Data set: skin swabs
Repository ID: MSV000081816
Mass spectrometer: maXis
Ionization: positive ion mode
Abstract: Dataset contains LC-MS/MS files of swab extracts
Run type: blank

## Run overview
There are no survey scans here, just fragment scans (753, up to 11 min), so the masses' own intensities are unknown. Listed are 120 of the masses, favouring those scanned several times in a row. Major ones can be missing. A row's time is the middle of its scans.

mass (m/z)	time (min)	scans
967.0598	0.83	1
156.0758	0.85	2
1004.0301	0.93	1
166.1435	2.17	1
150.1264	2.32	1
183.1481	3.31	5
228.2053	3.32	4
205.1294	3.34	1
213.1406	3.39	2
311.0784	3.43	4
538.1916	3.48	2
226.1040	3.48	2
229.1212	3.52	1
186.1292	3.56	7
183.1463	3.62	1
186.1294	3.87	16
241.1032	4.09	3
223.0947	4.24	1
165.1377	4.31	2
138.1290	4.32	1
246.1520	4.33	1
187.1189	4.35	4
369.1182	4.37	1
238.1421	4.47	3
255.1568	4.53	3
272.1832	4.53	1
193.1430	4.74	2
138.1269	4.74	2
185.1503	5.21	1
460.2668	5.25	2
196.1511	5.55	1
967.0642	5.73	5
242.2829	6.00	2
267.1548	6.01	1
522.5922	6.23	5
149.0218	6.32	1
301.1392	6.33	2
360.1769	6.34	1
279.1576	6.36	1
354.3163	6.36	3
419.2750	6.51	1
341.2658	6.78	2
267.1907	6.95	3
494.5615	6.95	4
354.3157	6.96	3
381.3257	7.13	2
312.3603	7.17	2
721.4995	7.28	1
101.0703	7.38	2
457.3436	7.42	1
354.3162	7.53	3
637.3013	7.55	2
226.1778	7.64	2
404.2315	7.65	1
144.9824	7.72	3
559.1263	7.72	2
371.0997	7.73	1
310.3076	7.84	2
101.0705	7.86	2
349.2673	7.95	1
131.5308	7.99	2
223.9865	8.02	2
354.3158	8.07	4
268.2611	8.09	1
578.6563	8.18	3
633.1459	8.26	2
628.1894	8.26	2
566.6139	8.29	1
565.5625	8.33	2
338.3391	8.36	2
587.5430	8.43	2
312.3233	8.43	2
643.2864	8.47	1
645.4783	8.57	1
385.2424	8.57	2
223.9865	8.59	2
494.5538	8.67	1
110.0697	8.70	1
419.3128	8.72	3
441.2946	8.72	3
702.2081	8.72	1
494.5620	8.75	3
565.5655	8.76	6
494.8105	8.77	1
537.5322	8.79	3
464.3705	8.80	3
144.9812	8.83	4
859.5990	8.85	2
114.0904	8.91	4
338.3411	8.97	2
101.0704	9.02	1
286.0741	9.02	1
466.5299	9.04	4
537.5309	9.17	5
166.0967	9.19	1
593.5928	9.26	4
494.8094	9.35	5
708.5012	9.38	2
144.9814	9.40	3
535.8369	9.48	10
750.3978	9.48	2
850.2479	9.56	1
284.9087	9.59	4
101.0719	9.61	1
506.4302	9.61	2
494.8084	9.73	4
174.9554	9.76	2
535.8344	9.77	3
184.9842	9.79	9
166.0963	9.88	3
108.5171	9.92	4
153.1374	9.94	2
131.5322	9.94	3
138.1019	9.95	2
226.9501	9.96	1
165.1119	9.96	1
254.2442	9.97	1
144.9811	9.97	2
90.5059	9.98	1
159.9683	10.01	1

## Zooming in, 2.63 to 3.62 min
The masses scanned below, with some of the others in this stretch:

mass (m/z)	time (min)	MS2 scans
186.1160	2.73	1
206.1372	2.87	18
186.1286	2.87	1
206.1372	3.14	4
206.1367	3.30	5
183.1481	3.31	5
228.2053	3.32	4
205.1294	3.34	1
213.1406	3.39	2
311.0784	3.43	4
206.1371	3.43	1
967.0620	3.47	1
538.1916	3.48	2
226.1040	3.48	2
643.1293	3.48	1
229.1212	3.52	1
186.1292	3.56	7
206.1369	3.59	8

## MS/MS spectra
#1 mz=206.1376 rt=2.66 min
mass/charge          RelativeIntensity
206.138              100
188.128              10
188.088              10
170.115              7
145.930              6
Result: The ion is C9H20NO4+. This scan alone may not settle the call.

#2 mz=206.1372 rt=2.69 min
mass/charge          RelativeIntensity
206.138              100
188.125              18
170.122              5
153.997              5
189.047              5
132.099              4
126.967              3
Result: Ion formula probably C9H20NO4+. This scan alone may not settle the call.

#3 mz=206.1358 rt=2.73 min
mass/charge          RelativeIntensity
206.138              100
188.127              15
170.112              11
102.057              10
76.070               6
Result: The ion is C9H20NO4+. This scan alone may not settle the call.

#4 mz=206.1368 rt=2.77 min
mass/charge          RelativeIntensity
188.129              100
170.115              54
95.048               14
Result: Ion C9H20NO4+, likely [M+H]+ of C9H19NO4; structure open.
Possible structures for C9H19NO4 [M+H]+ (probability):
  Dexpanthenol, CC(C)(CO)C(O)C(=O)NCCCO: 0.15
  something else: 0.85
Fragment ions:
  95.048 C6H7O+
  188.129 C9H18NO3+ (H2O lost)

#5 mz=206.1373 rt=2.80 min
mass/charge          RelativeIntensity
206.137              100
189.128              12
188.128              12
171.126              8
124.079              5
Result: Ion formula probably C9H20NO4+.
Possible structures for C9H19NO4 [M+H]+ (probability):
  Dexpanthenol, CC(C)(CO)C(O)C(=O)NCCCO: 0.37
  something else: 0.63
Fragment ions:
  188.128 C9H18NO3+ (H2O lost)
  206.137 C9H20NO4+ (precursor)

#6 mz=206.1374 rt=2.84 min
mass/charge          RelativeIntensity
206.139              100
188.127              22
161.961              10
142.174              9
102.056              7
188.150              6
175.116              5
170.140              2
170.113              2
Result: [M+H]+ of C9H19NO4; best candidate, uncertain: Dexpanthenol, CC(C)(CO)C(O)C(=O)NCCCO.

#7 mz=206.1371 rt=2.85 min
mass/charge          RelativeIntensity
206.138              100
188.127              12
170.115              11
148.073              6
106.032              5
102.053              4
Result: Ion C9H20NO4+, likely [M+H]+ of C9H19NO4; structure open.
Possible structures for C9H19NO4 [M+H]+ (probability):
  Dexpanthenol, CC(C)(CO)C(O)C(=O)NCCCO: 0.43
  something else: 0.57
Fragment ions:
  102.053 C4H8NO2+ (C5H12O2 lost)
  170.115 C9H16NO2+ (2 H2O lost)
  188.127 C9H18NO3+ (H2O lost)
  206.138 C9H20NO4+ (precursor)

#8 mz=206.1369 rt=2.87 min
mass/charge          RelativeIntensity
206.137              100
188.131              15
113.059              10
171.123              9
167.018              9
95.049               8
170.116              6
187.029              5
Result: Ion formula probably C9H20NO4+. This scan alone may not settle the call.
Fragment ions:
  95.049 C6H7O+
  113.059 C6H9O2+
  170.116 C9H16NO2+ (2 H2O lost)
  206.137 C9H20NO4+ (precursor)

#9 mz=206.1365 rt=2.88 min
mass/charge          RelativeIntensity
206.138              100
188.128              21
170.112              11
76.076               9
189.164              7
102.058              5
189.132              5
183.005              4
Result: The ion is C9H20NO4+. This scan alone may not settle the call.

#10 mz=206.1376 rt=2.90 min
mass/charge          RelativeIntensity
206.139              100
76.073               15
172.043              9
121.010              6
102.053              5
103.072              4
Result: Ion formula probably C9H20NO4+.

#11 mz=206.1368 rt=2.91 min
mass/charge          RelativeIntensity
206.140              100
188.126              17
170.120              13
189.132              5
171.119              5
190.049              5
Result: The ion is C9H20NO4+. This scan alone may not settle the call.

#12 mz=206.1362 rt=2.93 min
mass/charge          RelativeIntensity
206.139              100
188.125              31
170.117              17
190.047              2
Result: Ion formula probably C9H20NO4+.

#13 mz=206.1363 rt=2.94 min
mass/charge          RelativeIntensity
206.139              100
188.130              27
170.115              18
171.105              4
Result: [M+H]+ of C9H19NO4; best candidate, uncertain: Dexpanthenol, CC(C)(CO)C(O)C(=O)NCCCO. This scan alone may not settle the call.
Possible structures for C9H19NO4 [M+H]+ (probability):
  Dexpanthenol, CC(C)(CO)C(O)C(=O)NCCCO: 0.68
  CC(O)CNC(=O)C(O)C(C)(C)CO (in silico): 0.04
  something else: 0.28
Fragment ions:
  188.130 C9H18NO3+ (H2O lost)
  206.139 C9H20NO4+ (precursor)

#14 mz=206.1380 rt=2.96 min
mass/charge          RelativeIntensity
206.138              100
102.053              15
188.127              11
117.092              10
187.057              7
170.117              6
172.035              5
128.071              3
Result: [M+H]+ of C9H19NO4; best candidate, uncertain: Dexpanthenol, CC(C)(CO)C(O)C(=O)NCCCO.
Possible structures for C9H19NO4 [M+H]+ (probability):
  Dexpanthenol, CC(C)(CO)C(O)C(=O)NCCCO: 0.61
  something else: 0.39
Fragment ions:
  102.053 C4H8NO2+ (C5H12O2 lost)
  117.092 C6H13O2+ (C3H7NO2 lost)
  128.071 C6H10NO2+
  170.117 C9H16NO2+ (2 H2O lost)
  188.127 C9H18NO3+ (H2O lost)
  206.138 C9H20NO4+ (precursor)

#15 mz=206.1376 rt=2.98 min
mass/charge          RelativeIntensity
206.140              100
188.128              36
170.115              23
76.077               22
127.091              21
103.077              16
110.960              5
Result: [M+H]+ of C9H19NO4; best candidate, uncertain: Dexpanthenol, CC(C)(CO)C(O)C(=O)NCCCO.
Possible structures for C9H19NO4 [M+H]+ (probability):
  Dexpanthenol, CC(C)(CO)C(O)C(=O)NCCCO: 0.56
  CC(O)CNC(=O)C(O)C(C)(C)CO (in silico): 0.04
  something else: 0.40
Fragment ions:
  76.077 C3H10NO+ (C6H10O3 lost)
  103.077 C5H11O2+ (C4H9NO2 lost)
  188.128 C9H18NO3+ (H2O lost)
  206.140 C9H20NO4+ (precursor)

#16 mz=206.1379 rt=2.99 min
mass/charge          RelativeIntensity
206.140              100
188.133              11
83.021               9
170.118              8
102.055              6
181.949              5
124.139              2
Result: Ion formula probably C9H20NO4+.

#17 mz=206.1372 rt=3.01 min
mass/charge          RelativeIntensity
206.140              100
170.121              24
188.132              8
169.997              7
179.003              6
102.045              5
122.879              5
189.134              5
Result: The ion is C9H20NO4+. This scan alone may not settle the call.

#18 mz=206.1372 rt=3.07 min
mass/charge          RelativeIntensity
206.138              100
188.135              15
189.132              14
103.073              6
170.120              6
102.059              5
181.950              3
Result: Ion formula probably C9H20NO4+. This scan alone may not settle the call.

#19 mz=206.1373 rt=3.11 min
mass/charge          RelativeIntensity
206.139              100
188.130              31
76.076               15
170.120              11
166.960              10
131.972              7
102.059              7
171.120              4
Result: [M+H]+ of C9H19NO4; best candidate, uncertain: Dexpanthenol, CC(C)(CO)C(O)C(=O)NCCCO. This scan alone may not settle the call.
Possible structures for C9H19NO4 [M+H]+ (probability):
  Dexpanthenol, CC(C)(CO)C(O)C(=O)NCCCO: 0.55
  something else: 0.45
Fragment ions:
  76.076 C3H10NO+ (C6H10O3 lost)
  188.130 C9H18NO3+ (H2O lost)
  206.139 C9H20NO4+ (precursor)

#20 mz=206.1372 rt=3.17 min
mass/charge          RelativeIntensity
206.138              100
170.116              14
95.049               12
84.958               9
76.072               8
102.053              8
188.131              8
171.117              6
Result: Ion formula probably C9H20NO4+.
Possible structures for C9H19NO4 [M+H]+ (probability):
  Dexpanthenol, CC(C)(CO)C(O)C(=O)NCCCO: 0.07
  CC(O)CC(O)CC(=O)NCCCO (in silico): 0.04
  something else: 0.89
Fragment ions:
  95.049 C6H7O+
  102.053 C4H8NO2+ (C5H12O2 lost)
  170.116 C9H16NO2+ (2 H2O lost)
  206.138 C9H20NO4+ (precursor)

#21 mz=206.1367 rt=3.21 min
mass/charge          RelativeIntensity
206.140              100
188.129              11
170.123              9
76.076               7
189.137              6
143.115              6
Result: Ion C9H20NO4+, likely [M+H]+ of C9H19NO4; structure open.
Possible structures for C9H19NO4 [M+H]+ (probability):
  Dexpanthenol, CC(C)(CO)C(O)C(=O)NCCCO: 0.14
  something else: 0.86
Fragment ions:
  76.076 C3H10NO+ (C6H10O3 lost)
  188.129 C9H18NO3+ (H2O lost)
  206.140 C9H20NO4+ (precursor)

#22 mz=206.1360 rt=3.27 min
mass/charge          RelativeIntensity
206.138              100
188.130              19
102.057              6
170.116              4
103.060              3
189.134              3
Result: Ion C9H20NO4+, likely [M+H]+ of C9H19NO4; structure open.

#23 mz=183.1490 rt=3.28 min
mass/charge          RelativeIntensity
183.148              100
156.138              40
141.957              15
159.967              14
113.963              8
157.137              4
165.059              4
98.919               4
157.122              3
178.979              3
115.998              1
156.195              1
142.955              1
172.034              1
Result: The ion is C10H19N2O+. This scan alone may not settle the call.

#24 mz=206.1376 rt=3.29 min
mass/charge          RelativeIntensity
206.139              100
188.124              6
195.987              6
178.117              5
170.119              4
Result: Ion formula probably C9H20NO4+.

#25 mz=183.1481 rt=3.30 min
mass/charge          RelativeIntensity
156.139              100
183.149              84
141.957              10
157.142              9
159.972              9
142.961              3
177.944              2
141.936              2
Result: Ion C10H19N2O+, likely [M+H]+ of C10H18N2O; structure open. This scan alone may not settle the call.
Fragment ions:
  156.139 C9H18NO+ (HCN lost)
  183.149 C10H19N2O+ (precursor)

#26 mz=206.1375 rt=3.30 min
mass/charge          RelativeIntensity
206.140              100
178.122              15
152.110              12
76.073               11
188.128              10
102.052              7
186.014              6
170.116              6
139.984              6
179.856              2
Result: [M+H]+ of C9H19NO4; best candidate, uncertain: Dexpanthenol, CC(C)(CO)C(O)C(=O)NCCCO.

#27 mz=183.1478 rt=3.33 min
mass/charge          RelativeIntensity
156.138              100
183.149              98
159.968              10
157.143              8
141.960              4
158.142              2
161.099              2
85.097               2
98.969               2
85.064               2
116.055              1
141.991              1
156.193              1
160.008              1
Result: Ion C10H19N2O+, likely [M+H]+ of C10H18N2O; structure open. This scan alone may not settle the call.
Fragment ions:
  156.138 C9H18NO+ (HCN lost)
  183.149 C10H19N2O+ (precursor)

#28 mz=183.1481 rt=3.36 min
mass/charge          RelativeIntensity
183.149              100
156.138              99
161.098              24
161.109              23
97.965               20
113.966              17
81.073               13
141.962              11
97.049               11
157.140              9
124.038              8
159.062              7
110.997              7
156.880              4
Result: Ion C10H19N2O+, likely [M+H]+ of C10H18N2O; structure open.

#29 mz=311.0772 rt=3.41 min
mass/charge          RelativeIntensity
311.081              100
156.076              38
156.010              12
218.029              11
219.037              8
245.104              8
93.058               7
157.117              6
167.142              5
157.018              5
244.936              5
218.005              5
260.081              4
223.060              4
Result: Tentatively Sulfadimethoxine, COc1cc(NS(=O)(=O)c2ccc(N)cc2)nc(OC)n1 or a related isomer (C12H14N4O4S, [M+H]+). This scan alone may not settle the call.
Possible structures for C12H14N4O4S [M+H]+ (probability):
  Sulfadimethoxine, COc1cc(NS(=O)(=O)c2ccc(N)cc2)nc(OC)n1: 0.24
  Sulfadoxine, COc1ncnc(NS(=O)(=O)c2ccc(N)cc2)c1OC: 0.05
  sulphamoprine, COc1cc(OC)nc(NS(=O)(=O)c2ccc(N)cc2)n1: 0.03
  something else: 0.68
Fragment ions:
  156.076 C6H10N3O2+ (C6H5NO2S lost)
  157.018 C4H5N4OS+ (C8H10O3 lost)
  218.029 C11H8NO2S+ (CH7N3O2 lost)
  223.060 C12H7N4O+
  245.104 C12H13N4O2+ (H2O2S lost)
  311.081 C12H15N4O4S+ (precursor)

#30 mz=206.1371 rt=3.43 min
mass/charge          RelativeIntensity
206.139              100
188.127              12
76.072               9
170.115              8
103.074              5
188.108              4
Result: The ion is C9H20NO4+. This scan alone may not settle the call.

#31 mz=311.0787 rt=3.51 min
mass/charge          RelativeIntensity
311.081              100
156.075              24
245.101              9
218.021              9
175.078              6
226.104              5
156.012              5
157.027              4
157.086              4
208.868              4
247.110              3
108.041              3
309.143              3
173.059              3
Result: Level 3: C12H14N4O4S | [M+H]+ | Sulfadimethoxine or isomer | c1cc(N)ccc1S(=O)(=O)Nc1cc(OC)nc(OC)n1. Belongs to Benzenoids > Benzene and substituted derivatives.
Fragment ions:
  156.012 C6H6NO2S+ (C6H9N3O2 lost)
  156.075 C6H10N3O2+ (C6H5NO2S lost)
  245.101 C12H13N4O2+ (H2O2S lost)
  311.081 C12H15N4O4S+ (precursor)

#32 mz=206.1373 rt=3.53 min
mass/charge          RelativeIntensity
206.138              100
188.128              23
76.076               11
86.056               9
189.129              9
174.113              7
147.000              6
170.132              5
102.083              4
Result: [M+H]+ of C9H19NO4; best candidate, uncertain: Dexpanthenol, CC(C)(CO)C(O)C(=O)NCCCO.
Possible structures for C9H19NO4 [M+H]+ (probability):
  Dexpanthenol, CC(C)(CO)C(O)C(=O)NCCCO: 0.61
  something else: 0.39
Fragment ions:
  76.076 C3H10NO+ (C6H10O3 lost)
  174.113 C8H16NO3+ (CH4O lost)
  188.128 C9H18NO3+ (H2O lost)
  206.138 C9H20NO4+ (precursor)

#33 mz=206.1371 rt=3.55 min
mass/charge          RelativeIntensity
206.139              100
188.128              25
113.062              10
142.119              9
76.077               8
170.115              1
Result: Ion C9H20NO4+, likely [M+H]+ of C9H19NO4; structure open.
Fragment ions:
  76.077 C3H10NO+ (C6H10O3 lost)
  188.128 C9H18NO3+ (H2O lost)
  206.139 C9H20NO4+ (precursor)

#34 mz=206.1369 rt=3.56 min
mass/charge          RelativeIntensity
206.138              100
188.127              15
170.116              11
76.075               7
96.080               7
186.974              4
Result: Tentatively Dexpanthenol, CC(C)(CO)C(O)C(=O)NCCCO or a related isomer (C9H19NO4, [M+H]+).
Possible structures for C9H19NO4 [M+H]+ (probability):
  Dexpanthenol, CC(C)(CO)C(O)C(=O)NCCCO: 0.22
  CC(NCCCCCC(=O)O)C(O)O: 0.10
  2,4-dihydroxy-N-(3-hydroxypropyl)-2,3-dimethylbutanamide, CC(CO)C(C)(O)C(=O)NCCCO: 0.06
  6-(2,3-dihydroxypropylamino)hexanoic acid, O=C(O)CCCCCNCC(O)CO: 0.05
  CC(O)CNC(=O)C(O)C(C)(C)CO (in silico): 0.03
  something else: 0.54
Fragment ions:
  76.075 C3H10NO+ (C6H10O3 lost)
  96.080 C6H10N+
  170.116 C9H16NO2+ (2 H2O lost)
  188.127 C9H18NO3+ (H2O lost)
  206.138 C9H20NO4+ (precursor)

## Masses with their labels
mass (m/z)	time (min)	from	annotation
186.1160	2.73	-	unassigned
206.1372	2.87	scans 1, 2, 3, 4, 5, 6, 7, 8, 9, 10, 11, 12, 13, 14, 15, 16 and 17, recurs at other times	tentatively Dexpanthenol, C9H19NO4 [M+H]+ (perhaps background, or a peak's tail)
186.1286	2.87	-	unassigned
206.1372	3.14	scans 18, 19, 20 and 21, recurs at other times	tentatively Dexpanthenol, C9H19NO4 [M+H]+ (perhaps background, or a peak's tail)
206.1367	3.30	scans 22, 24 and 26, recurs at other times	tentatively Dexpanthenol, C9H19NO4 [M+H]+ (perhaps background, or a peak's tail)
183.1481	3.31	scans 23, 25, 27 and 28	probably C10H18N2O [M+H]+
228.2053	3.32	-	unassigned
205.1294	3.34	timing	probably [M+Na]+ of the molecule that gives 183.1481 (C10H18N2O)
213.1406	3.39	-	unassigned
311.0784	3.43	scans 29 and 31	tentatively Sulfadimethoxine or an isomer, C12H14N4O4S [M+H]+, often an added standard
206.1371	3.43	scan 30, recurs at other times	probably C9H20NO4+ (perhaps background, or a peak's tail)
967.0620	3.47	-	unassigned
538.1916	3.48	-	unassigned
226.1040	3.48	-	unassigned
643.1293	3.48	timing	probably [2M+Na]+ of the molecule that gives 311.0784 (tentatively Sulfadimethoxine or an isomer), often an added standard
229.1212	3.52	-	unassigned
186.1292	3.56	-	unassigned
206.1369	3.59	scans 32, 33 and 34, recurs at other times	tentatively Dexpanthenol, C9H19NO4 [M+H]+ (perhaps background, or a peak's tail)

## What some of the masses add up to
- At 3.31 min, 2 masses probably come from one molecule, C10H18N2O: 183.1481 [M+H]+ and 205.1294 [M+Na]+.
- At 3.43 min, 2 masses probably come from one molecule, tentatively Sulfadimethoxine or an isomer (C12H14N4O4S), often an added standard: 311.0784 [M+H]+ and 643.1293 [2M+Na]+.